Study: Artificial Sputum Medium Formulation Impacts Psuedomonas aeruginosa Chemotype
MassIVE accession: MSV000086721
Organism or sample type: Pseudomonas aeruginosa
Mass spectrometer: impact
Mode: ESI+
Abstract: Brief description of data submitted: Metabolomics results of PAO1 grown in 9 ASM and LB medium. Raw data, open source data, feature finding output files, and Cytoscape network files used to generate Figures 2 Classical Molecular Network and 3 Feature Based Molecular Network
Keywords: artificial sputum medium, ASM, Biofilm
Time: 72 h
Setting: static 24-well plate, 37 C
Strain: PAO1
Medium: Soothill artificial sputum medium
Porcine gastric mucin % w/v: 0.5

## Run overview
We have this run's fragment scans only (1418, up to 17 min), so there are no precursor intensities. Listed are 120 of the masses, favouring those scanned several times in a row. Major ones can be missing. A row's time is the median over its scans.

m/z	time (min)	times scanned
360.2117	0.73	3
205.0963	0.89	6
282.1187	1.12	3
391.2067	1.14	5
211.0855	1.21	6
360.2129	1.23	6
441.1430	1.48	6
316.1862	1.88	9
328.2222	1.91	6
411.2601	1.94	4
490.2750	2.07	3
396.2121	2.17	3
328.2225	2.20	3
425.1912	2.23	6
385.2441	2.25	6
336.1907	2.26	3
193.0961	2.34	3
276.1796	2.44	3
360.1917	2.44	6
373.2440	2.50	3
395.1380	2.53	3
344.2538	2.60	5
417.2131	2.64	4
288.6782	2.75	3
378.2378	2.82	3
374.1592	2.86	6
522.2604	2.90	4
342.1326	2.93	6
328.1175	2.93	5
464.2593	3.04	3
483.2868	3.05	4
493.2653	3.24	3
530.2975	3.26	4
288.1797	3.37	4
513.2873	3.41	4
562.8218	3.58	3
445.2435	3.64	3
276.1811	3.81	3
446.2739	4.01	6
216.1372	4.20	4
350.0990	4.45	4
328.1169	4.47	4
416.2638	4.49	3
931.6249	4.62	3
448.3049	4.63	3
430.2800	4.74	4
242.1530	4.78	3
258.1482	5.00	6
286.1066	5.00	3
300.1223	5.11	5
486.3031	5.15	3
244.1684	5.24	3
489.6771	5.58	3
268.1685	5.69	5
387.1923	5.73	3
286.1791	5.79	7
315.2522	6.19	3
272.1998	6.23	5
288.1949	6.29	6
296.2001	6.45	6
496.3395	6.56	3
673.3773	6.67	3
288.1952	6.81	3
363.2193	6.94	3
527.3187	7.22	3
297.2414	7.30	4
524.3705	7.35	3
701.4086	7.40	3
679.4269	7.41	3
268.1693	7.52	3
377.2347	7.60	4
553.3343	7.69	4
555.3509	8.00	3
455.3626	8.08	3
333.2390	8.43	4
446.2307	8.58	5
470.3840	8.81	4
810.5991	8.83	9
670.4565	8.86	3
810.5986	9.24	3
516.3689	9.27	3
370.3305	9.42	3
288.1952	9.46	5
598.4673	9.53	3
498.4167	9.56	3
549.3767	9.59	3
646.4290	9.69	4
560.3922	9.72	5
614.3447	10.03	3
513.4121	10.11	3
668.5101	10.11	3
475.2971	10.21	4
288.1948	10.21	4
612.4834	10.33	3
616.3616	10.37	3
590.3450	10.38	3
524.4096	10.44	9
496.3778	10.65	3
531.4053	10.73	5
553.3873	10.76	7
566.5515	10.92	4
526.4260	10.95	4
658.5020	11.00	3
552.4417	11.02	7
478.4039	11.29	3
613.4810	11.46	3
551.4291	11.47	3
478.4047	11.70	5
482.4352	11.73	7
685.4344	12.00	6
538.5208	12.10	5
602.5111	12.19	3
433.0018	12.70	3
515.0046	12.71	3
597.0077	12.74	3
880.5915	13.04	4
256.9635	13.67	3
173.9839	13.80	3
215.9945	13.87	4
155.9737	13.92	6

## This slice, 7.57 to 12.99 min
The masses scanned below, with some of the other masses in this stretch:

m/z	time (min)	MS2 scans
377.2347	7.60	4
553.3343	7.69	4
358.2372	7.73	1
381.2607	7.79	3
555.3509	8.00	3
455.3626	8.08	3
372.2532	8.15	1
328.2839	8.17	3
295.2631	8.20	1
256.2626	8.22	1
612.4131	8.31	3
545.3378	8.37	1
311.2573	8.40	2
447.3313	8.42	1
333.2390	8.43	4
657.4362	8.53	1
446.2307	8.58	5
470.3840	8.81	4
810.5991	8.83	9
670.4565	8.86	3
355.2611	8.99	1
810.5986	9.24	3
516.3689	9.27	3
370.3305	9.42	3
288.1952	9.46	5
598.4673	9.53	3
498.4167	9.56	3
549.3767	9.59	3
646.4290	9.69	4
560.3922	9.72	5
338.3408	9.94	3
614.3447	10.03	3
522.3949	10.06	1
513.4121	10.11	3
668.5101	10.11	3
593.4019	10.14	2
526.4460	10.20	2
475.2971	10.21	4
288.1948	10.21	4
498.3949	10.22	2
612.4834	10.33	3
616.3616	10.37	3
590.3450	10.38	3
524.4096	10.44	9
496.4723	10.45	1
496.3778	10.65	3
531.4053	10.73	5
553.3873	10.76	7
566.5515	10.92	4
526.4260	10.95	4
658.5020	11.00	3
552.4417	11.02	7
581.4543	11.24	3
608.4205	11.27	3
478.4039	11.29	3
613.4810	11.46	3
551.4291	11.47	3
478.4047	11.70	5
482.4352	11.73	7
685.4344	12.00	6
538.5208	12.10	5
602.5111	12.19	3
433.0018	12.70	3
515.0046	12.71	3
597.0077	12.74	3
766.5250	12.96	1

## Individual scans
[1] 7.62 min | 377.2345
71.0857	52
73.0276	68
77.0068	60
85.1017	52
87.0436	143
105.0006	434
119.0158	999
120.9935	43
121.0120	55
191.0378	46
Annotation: Likely formula C19H36O5S ([M+H]+, ion C19H37O5S+). Likely class: Carboxylic acids and derivatives.
Peak formulas, by exact mass: 191.0378: C7H11O4S+ loss of C12H26O | 121.0120: C3H5O5+ | 119.0158: C4H7O2S+ | 105.0006: C3H5O2S+ | 87.0436: C4H7O2+ | 85.1017: C6H13+ | 73.0276: C3H5O2+ | 71.0857: C5H11+

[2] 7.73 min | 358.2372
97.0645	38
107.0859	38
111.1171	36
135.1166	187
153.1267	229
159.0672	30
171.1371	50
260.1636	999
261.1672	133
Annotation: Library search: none. Formula candidates: C22H32NO3+ 0.71. The first would be C22H31NO3 as [M+H]+. Under C22H32NO3+: fragment formulas: 260.1636 C16H22NO2+, 171.1371 C10H19O2+, 153.1267 C10H17O+, 135.1166 C10H15+.

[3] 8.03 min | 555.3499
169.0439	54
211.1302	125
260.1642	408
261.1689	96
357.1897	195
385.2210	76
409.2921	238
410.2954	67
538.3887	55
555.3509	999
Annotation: Ion formula C28H52NaO9+; adduct and structure open.
Peak formulas, by exact mass: 555.3509: C28H52NaO9+ (precursor) | 211.1302: C10H20NaO3+

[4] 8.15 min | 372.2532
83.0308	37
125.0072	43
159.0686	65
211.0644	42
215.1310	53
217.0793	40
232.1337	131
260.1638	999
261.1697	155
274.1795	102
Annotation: Ion formula probably C23H34NO3+. This scan alone may not settle the call.
Peak formulas, by exact mass: 274.1795: C17H24NO2+ loss of C6H10O | 260.1638: C16H22NO2+ loss of C7H12O | 232.1337: C14H18NO2+ loss of C9H16O

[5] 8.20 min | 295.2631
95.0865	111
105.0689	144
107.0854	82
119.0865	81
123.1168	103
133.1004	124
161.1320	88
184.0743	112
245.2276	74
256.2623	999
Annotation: Ion formula probably C19H35O2+. Some main peaks are unassigned, so the spectrum may be mixed.

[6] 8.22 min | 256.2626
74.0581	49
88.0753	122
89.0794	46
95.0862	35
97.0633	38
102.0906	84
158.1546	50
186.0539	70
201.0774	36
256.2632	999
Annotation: Likely formula C16H33NO ([M+H]+, ion C16H34NO+).

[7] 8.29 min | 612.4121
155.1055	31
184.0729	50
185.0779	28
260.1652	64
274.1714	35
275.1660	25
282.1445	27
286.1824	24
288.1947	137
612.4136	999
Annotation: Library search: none. No confident formula.

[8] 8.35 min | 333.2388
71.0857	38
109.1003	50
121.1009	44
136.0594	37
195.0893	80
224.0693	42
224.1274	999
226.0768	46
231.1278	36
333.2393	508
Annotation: Ion formula C19H34NaO3+; adduct and structure open. Another ion of the same compound would help confirm this. Some main peaks are unassigned, so the spectrum may be mixed.

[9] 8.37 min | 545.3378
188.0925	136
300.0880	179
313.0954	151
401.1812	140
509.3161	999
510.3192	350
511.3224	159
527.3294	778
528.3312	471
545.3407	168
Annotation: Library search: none. No confident formula. Neutral losses: H2O to 527.3294, 2 H2O to 509.3161.

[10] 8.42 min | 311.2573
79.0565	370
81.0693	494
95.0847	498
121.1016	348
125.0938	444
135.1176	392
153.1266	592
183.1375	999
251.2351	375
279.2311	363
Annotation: Ion formula C19H35O3+; adduct and structure open.
Peak formulas, by exact mass: 279.2311: C18H31O2+ loss of CH4O | 251.2351: C17H31O+ loss of C2H4O2 | 183.1375: C11H19O2+ loss of C8H16O | 153.1266: C10H17O+ loss of C9H18O2 | 121.1016: C9H13+ loss of C10H22O3 | 95.0847: C7H11+ | 81.0693: C6H9+

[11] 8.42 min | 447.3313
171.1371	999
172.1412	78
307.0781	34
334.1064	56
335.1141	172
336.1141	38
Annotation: [M+H]+ of C24H46O7; best candidate, uncertain: Tetraethylene glycol di(2-ethylhexanoate), CCCCC(CC)C(=O)OCCOCCOCCOCCOC(=O)C(CC)CCCC.
Structure candidates for C24H46O7 [M+H]+, most likely first: Tetraethylene glycol di(2-ethylhexanoate), CCCCC(CC)C(=O)OCCOCCOCCOCCOC(=O)C(CC)CCCC: 0.51 | 2-[2-[2-(2-octanoyloxyethoxy)ethoxy]ethoxy]ethyl octanoate, CCCCCCCC(=O)OCCOCCOCCOCCOC(=O)CCCCCCC: 0.15 | CCCCCCCCCCCCCCCCCC(=O)OC1OC(CO)C(O)C(O)C1O: 0.05 | other: 0.29
Peak formulas, by exact mass: 171.1371: C10H19O2+

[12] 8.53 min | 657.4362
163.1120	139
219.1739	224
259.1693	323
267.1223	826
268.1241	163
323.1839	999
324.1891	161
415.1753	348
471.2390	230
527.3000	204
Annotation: [M+H]+ of C39H60O8; best candidate, uncertain: CC(C)(C)c1cc(CCC(=O)OCC(CO)(CO)COC(=O)CCc2cc(C(C)(C)C)c(O)c(C(C)(C)C)c2)cc(C(C)(C)C)c1O.
Structure candidates for C39H60O8 [M+H]+, most likely first: CC(C)(C)c1cc(CCC(=O)OCC(CO)(CO)COC(=O)CCc2cc(C(C)(C)C)c(O)c(C(C)(C)C)c2)cc(C(C)(C)C)c1O: 0.62 | CC(C)(C)c1cc(CCC(=O)OCC(C)(COC(=O)CCc2cc(C(C)(C)C)c(O)c(C(C)(C)C)c2)C(O)O)cc(C(C)(C)C)c1O: 0.07 | other: 0.31
Peak formulas, by exact mass: 527.3000: C31H43O7+ loss of C8H18O | 471.2390: C27H35O7+ loss of C12H26O | 415.1753: C23H27O7+ | 323.1839: C18H27O5+ | 267.1223: C14H19O5+ | 259.1693: C17H23O2+ | 219.1739: C15H23O+ | 163.1120: C11H15O+

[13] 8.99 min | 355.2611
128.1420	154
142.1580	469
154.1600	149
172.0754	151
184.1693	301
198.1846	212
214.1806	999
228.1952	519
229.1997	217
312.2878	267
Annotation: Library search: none. No confident formula. Fragments with one fitting formula: 142.1580 C9H20N+, 128.1420 C8H18N+.

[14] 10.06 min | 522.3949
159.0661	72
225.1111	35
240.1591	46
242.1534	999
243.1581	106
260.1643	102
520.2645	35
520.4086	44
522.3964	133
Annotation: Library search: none. Formula candidates: C27H56NO8+ 0.19.

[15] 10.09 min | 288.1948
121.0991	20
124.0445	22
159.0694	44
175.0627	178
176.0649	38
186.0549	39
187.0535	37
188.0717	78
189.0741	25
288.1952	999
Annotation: Ion formula probably C18H26NO2+. This scan alone may not settle the call.

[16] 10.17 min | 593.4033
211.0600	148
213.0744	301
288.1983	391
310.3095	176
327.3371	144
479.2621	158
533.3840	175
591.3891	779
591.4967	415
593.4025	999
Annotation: Ion formula probably C32H58NaO8+. This scan alone may not settle the call.

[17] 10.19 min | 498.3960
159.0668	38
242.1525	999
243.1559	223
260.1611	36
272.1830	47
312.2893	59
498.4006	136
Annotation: Ion formula probably C32H52NO3+.
Peak formulas, by exact mass: 312.2893: C19H38NO2+ loss of C13H14O | 242.1525: C16H20NO+

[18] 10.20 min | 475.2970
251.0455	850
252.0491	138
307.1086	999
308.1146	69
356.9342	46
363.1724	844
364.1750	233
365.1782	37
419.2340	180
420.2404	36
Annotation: Likely formula C28H43O4P ([M+H]+, ion C28H44O4P+). Likely class: Organic phosphoric acids and derivatives.
Peak formulas, by exact mass: 419.2340: C24H36O4P+ loss of C4H8 | 363.1724: C20H28O4P+ loss of C8H16 | 307.1086: C16H20O4P+ loss of C12H24 | 251.0455: C12H12O4P+

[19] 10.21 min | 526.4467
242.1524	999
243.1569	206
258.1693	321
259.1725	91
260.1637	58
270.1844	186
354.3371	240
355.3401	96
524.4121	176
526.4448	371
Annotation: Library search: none. Formula candidates: C31H60NO5+ 0.49.

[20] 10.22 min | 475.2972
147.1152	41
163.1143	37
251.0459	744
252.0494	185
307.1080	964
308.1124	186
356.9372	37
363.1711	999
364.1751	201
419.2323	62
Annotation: Likely formula C28H43O4P ([M+H]+, ion C28H44O4P+). Likely class: Organic phosphoric acids and derivatives.
Peak formulas, by exact mass: 419.2323: C24H36O4P+ loss of C4H8 | 363.1711: C20H28O4P+ loss of C8H16 | 307.1080: C16H20O4P+ loss of C12H24 | 251.0459: C12H12O4P+ | 147.1152: C11H15+

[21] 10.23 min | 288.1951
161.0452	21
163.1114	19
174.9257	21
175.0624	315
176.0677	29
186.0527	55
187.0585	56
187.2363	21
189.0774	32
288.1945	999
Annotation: Ion formula probably C18H26NO2+.
Peak formulas, by exact mass: 288.1945: C18H26NO2+ (precursor) | 163.1114: C11H15O+ loss of C7H11NO

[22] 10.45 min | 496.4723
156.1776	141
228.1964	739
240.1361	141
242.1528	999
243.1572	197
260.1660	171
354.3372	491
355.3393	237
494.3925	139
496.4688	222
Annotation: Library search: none. Formula candidates: C31H62NO3+ 0.71. Under C31H62NO3+: peaks explained: 354.3372 C22H44NO2+, 228.1964 C13H26NO2+.

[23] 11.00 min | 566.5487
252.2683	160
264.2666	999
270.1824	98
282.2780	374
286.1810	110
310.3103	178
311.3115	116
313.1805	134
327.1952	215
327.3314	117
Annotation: ceramide; Cer 18:1;O2/18:0; C36H71NO3; [M+H]+.
Peak formulas, by exact mass: 310.3103: C20H40NO+ | 282.2780: C18H36NO+ | 264.2666: C18H34N+ | 252.2683: C17H34N+

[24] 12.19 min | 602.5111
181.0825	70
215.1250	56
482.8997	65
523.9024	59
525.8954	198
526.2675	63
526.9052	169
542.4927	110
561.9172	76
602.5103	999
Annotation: Ion formula probably C38H68NO4+.

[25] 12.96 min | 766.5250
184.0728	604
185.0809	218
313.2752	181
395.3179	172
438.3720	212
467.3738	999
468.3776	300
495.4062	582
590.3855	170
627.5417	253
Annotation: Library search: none. No confident formula.

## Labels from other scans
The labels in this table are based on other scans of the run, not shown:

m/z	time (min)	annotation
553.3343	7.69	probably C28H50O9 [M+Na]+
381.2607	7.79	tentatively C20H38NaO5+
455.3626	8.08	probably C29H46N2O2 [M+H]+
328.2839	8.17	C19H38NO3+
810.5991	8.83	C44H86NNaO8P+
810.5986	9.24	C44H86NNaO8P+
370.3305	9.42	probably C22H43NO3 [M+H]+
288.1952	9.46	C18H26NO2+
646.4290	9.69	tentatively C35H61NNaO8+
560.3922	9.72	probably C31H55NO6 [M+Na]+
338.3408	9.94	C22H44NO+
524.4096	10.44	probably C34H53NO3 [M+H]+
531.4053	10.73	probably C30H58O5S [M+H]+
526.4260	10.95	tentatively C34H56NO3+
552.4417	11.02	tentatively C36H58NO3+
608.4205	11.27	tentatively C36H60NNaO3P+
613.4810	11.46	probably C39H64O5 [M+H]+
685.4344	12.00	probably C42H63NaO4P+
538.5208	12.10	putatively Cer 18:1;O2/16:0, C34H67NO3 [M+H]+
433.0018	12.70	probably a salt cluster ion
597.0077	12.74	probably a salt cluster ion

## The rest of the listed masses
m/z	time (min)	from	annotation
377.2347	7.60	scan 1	probably C19H36O5S [M+H]+
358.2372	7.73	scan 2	unknown
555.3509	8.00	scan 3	C28H52NaO9+
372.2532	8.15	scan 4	tentatively C23H34NO3+
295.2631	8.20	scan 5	tentatively C19H35O2+ (the spectrum may be mixed)
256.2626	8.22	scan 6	probably C16H33NO [M+H]+
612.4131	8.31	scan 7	unknown
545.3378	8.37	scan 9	unknown
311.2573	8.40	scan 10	C19H35O3+
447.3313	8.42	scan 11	tentatively Tetraethylene glycol di(2-ethylhexanoate), C24H46O7 [M+H]+, usually a lab contaminant
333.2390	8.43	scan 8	probably C19H34NaO3+ (the spectrum may be mixed)
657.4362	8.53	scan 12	tentatively CC(C)(C)c1cc(CCC(=O)OCC(CO)(CO)COC(=O)CCc2cc(C(C)(C)C)c(O)c(C(C)(C)C)c2)cc(C(C)(C)C)c1O, C39H60O8 [M+H]+, usually a lab contaminant
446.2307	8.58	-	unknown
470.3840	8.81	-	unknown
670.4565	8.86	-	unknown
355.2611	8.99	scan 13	unknown
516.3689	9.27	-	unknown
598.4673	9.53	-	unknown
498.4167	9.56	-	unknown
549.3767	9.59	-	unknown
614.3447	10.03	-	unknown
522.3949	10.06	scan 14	unknown
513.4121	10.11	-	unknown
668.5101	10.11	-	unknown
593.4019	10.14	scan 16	tentatively C32H58NaO8+
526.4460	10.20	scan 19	unknown
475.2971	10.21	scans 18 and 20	probably C28H43O4P [M+H]+
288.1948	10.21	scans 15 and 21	tentatively C18H26NO2+
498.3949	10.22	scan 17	tentatively C32H52NO3+
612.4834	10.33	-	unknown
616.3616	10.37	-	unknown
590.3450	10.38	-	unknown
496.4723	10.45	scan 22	unknown
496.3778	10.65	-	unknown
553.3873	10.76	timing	probably [M+Na]+ of the molecule that gives 531.4053 (C30H58O5S)
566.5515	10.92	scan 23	Cer 18:1;O2/18:0, C36H71NO3 [M+H]+
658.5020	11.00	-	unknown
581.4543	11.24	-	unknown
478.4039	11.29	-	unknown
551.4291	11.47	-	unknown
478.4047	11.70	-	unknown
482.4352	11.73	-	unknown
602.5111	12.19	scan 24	tentatively C38H68NO4+
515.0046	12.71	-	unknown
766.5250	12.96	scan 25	unknown

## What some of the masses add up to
- At 10.73 min, 2 masses probably come from one molecule, C30H58O5S: 531.4053 [M+H]+ and 553.3873 [M+Na]+.